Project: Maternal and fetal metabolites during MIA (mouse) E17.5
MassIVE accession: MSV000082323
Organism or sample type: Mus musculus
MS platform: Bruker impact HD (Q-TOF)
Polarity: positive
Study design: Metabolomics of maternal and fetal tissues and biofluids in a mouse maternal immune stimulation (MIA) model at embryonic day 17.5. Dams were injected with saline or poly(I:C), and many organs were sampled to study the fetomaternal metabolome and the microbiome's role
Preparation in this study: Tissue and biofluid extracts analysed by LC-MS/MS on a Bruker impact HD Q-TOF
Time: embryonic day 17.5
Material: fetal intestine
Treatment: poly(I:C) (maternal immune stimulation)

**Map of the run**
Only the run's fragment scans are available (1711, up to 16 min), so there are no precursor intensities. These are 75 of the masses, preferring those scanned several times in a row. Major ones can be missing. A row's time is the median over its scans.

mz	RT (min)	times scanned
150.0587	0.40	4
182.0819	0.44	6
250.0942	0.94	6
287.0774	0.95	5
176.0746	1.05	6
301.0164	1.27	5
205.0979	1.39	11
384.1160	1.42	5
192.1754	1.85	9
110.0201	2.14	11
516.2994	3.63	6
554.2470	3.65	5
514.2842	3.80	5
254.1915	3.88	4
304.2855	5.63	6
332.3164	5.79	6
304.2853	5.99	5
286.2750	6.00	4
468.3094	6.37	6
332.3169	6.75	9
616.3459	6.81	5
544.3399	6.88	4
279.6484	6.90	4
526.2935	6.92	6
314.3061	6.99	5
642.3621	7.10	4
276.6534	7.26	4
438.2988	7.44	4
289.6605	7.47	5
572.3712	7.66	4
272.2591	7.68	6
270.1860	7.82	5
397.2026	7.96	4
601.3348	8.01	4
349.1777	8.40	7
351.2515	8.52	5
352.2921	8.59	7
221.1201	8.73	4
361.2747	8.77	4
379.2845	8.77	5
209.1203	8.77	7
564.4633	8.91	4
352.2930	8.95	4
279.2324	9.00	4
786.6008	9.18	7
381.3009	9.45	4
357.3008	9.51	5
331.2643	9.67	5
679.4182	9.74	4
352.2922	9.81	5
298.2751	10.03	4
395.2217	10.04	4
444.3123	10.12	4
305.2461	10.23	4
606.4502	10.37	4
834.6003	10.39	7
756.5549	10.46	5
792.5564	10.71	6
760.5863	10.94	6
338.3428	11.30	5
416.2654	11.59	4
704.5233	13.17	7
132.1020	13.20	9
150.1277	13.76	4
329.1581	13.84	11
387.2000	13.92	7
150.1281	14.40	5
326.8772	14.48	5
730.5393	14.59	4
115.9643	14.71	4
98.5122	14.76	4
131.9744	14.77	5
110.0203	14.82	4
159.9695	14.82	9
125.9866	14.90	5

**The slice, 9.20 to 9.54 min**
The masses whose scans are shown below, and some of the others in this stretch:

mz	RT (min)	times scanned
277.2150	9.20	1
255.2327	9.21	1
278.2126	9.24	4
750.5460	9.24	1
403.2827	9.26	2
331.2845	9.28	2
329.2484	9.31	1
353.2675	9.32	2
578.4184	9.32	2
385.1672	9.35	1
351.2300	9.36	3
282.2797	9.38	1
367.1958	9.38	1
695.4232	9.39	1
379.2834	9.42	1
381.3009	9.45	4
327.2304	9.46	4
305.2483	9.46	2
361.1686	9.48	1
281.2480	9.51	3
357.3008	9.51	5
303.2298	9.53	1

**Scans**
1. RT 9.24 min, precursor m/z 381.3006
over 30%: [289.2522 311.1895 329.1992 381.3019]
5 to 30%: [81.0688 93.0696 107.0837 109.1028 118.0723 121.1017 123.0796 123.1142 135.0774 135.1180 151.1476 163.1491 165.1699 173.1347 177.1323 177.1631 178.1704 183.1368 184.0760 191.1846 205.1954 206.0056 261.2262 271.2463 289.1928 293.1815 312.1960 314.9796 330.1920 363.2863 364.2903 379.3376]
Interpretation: Best ion formula, uncertain: C23H41O4+. This scan alone may not settle the call. Much of the strong signal is not assigned to this ion.

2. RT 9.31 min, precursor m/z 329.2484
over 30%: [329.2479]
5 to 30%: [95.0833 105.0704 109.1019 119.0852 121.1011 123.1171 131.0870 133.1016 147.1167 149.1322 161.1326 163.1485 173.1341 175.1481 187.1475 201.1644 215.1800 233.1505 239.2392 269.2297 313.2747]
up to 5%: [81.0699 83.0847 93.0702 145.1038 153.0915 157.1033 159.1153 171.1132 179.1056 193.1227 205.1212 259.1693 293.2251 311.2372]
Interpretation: Neutral losses: H2O to 311.2372. Composition C22H33O2+; not identified further.

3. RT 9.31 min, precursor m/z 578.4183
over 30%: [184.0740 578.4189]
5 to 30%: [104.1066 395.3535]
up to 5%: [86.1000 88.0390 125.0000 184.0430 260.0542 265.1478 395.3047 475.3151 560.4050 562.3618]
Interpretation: Assigned product ions: 395.3535 C25H47O3+, 184.0740 C5H15NO4P+. Fragments are those of a lysophosphatidylcholine. Mass fits LPC 22:1, C30H60NO7P, as [M+H]+.

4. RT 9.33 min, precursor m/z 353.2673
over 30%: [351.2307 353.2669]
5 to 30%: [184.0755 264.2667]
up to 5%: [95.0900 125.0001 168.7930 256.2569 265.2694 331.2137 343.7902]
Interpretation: Composition C19H38NaO4+; not identified further. Another ion of the same compound would help confirm this.

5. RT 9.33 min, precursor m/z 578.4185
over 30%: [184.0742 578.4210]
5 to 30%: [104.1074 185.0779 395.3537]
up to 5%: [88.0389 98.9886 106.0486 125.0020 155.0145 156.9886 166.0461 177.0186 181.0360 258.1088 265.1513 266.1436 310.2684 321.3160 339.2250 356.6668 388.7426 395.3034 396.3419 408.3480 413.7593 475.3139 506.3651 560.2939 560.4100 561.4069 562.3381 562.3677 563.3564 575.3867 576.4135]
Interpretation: Fragment formulas: 560.4100 C30H59NO6P+, 395.3537 C25H47O3+, 184.0742 C5H15NO4P+, 104.1074 C5H14NO+. Level 3: LPC 22:1 | C30H60NO7P | [M+H]+. The chain is known only by its carbons and double bonds.

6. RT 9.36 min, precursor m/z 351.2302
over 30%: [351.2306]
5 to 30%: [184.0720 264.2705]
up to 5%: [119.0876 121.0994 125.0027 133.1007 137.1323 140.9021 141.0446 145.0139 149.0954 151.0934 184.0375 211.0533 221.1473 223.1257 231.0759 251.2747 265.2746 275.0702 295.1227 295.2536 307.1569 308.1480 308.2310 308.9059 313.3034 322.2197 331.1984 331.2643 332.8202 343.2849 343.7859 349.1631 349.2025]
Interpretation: Small ions: 141.0446 C9H5N2+, 137.1323 C10H17+, 133.1007 C10H13+. Formula: undetermined. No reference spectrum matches.

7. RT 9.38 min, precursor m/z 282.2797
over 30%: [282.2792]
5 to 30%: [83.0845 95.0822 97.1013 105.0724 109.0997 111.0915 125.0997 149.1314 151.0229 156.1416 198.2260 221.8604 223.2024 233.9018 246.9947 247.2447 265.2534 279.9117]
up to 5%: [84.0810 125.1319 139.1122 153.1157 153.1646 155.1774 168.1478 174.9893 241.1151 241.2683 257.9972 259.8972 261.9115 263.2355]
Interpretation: Neutral losses: NH3 to 265.2534. Composition C18H36NO+; not identified further.

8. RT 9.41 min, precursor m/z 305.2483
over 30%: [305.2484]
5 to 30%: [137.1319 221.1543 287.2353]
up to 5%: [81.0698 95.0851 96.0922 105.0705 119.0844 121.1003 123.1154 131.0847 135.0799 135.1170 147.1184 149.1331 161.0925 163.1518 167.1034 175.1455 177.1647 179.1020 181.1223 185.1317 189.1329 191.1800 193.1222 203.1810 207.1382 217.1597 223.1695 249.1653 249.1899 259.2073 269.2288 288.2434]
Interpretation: Neutral losses: C2H6O to 259.2073. Assigned ions: 221.1543 C14H21O2+, 191.1800 C14H23+, 137.1319 C10H17+, 135.1170 C10H15+, 131.0847 C10H11+, 121.1003 C9H13+. Composition C20H33O2+; not identified further.

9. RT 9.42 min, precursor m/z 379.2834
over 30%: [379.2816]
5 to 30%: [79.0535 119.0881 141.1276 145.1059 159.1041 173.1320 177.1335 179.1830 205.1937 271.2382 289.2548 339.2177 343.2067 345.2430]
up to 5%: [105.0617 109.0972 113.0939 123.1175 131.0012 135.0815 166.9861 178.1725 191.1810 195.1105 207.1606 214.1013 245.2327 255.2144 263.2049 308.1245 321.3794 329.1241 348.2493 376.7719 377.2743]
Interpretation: Small ions: 135.0815 C9H11O+, 123.1175 C9H15+. Formula: undetermined. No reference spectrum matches.

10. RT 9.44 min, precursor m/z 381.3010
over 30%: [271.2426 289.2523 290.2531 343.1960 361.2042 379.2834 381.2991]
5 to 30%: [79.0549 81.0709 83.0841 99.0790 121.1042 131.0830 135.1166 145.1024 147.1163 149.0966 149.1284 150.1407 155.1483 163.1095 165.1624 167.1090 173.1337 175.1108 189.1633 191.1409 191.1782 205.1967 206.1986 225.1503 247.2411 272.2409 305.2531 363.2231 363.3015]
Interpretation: Tentatively the lipid MG 20:3 (C23H40O4, [M+H]+).

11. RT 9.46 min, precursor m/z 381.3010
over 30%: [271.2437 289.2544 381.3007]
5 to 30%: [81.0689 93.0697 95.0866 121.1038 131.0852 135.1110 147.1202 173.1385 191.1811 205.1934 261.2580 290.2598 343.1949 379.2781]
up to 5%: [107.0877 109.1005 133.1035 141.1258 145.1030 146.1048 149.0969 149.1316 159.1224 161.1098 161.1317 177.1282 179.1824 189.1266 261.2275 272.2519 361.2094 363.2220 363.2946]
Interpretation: Assigned product ions: 289.2544 C20H33O+, 271.2437 C20H31+, 261.2580 C19H33+, 131.0852 C10H11+, 95.0866 C7H11+, 93.0697 C7H9+. C23H41O4+; most likely C23H40O4 as [M+H]+. No structure assigned.

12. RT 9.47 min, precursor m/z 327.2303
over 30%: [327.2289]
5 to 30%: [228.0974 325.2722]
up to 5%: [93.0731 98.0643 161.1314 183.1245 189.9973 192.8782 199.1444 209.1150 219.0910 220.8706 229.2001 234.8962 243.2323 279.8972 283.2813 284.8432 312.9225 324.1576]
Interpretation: Composition C20H32NaO2+; not identified further. Another ion of the same compound would help confirm this.

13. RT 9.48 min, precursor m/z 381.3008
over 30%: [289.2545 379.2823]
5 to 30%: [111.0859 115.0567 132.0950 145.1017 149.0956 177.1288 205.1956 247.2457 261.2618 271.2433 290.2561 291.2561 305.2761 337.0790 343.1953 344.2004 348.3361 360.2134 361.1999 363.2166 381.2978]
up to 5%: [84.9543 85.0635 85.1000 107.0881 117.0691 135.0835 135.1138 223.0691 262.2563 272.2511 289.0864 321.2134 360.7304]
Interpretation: Best ion formula, uncertain: C23H41O4+.

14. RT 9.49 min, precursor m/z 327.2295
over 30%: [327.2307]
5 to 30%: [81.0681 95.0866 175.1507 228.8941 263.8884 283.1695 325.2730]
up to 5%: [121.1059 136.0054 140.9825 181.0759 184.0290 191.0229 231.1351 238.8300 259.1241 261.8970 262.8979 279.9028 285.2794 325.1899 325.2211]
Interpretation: Composition C20H32NaO2+; not identified further. Another ion of the same compound would help confirm this.

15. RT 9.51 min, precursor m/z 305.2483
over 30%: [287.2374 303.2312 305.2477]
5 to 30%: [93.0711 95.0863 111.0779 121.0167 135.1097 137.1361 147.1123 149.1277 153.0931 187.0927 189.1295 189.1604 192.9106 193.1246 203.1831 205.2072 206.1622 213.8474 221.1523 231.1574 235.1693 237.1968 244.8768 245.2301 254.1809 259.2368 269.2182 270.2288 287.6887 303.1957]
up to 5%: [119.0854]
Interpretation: Neutral losses: H2O to 287.2374. C20H33O2+; most likely C20H32O2 as [M+H]+. No structure assigned.

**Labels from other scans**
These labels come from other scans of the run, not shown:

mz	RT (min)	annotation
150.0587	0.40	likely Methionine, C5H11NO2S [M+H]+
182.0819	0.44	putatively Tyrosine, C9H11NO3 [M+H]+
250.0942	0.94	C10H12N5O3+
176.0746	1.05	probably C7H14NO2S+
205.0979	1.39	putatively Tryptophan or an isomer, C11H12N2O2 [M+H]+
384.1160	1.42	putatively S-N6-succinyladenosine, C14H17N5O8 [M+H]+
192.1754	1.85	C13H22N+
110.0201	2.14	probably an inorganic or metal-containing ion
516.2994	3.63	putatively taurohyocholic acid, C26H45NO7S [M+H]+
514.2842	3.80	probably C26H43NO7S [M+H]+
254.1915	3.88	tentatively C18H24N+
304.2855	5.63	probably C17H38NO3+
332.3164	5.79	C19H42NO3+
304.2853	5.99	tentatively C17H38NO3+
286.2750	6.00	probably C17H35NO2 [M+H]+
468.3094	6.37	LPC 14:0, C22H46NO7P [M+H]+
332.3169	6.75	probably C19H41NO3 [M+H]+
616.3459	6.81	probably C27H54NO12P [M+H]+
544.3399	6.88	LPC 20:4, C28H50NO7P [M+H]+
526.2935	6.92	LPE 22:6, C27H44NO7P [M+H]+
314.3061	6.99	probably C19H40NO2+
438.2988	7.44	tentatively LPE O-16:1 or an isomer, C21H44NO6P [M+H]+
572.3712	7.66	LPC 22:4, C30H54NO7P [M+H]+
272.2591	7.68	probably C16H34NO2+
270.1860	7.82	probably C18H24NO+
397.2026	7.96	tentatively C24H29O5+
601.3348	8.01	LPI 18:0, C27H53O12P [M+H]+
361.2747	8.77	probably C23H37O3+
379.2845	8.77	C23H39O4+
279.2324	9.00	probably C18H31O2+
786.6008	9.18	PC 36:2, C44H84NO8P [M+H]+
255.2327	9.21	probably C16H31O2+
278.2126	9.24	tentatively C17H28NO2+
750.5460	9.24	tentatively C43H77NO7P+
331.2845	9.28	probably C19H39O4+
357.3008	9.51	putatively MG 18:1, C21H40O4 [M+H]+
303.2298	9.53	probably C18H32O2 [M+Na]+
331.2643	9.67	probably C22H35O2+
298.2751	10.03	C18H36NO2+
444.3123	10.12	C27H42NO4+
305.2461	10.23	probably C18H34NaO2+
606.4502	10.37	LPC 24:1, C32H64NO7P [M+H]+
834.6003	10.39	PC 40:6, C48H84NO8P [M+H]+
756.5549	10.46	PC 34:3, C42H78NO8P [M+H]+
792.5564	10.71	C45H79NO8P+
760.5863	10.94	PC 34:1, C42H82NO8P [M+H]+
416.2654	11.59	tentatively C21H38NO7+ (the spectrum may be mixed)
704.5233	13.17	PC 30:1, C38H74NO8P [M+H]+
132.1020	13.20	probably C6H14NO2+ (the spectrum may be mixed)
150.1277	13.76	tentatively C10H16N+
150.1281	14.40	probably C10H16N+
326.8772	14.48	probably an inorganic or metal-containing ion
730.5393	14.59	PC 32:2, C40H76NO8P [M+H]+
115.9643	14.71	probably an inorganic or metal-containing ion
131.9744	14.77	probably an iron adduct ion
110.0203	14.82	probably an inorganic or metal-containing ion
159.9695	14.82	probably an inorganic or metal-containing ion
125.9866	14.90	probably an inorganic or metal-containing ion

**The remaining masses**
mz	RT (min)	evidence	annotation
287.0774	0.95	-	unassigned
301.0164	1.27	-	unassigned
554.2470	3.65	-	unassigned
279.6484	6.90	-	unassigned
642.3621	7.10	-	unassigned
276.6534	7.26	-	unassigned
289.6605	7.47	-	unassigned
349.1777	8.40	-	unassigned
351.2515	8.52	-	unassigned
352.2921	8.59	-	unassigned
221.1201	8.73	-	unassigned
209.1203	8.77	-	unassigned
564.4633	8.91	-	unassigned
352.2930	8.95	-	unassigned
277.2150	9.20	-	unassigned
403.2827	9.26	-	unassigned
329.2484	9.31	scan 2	C22H33O2+
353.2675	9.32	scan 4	probably C19H38NaO4+
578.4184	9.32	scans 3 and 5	LPC 22:1, C30H60NO7P [M+H]+
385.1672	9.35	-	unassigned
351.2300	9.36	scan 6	unassigned
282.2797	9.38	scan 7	probably C18H36NO+
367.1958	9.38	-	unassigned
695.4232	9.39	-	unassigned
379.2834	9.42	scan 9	unassigned
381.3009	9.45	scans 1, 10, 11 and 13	tentatively MG 20:3, C23H40O4 [M+H]+
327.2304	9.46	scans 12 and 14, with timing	probably [M+Na]+ of the molecule that gives 305.2483 (C20H32O2)
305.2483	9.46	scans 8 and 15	probably C20H32O2 [M+H]+
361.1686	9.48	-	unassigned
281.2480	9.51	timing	probably [M+H]+ of the molecule that gives 303.2298 (C18H32O2)
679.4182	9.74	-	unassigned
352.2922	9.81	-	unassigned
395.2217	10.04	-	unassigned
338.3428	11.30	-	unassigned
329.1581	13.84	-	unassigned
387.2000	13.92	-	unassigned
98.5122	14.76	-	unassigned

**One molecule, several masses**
- At 9.46 min, 2 masses probably come from one molecule, C20H32O2: 305.2483 [M+H]+ and 327.2304 [M+Na]+.
- At 9.53 min, 2 masses probably come from one molecule, C18H32O2: 303.2298 [M+Na]+ and 281.2480 [M+H]+.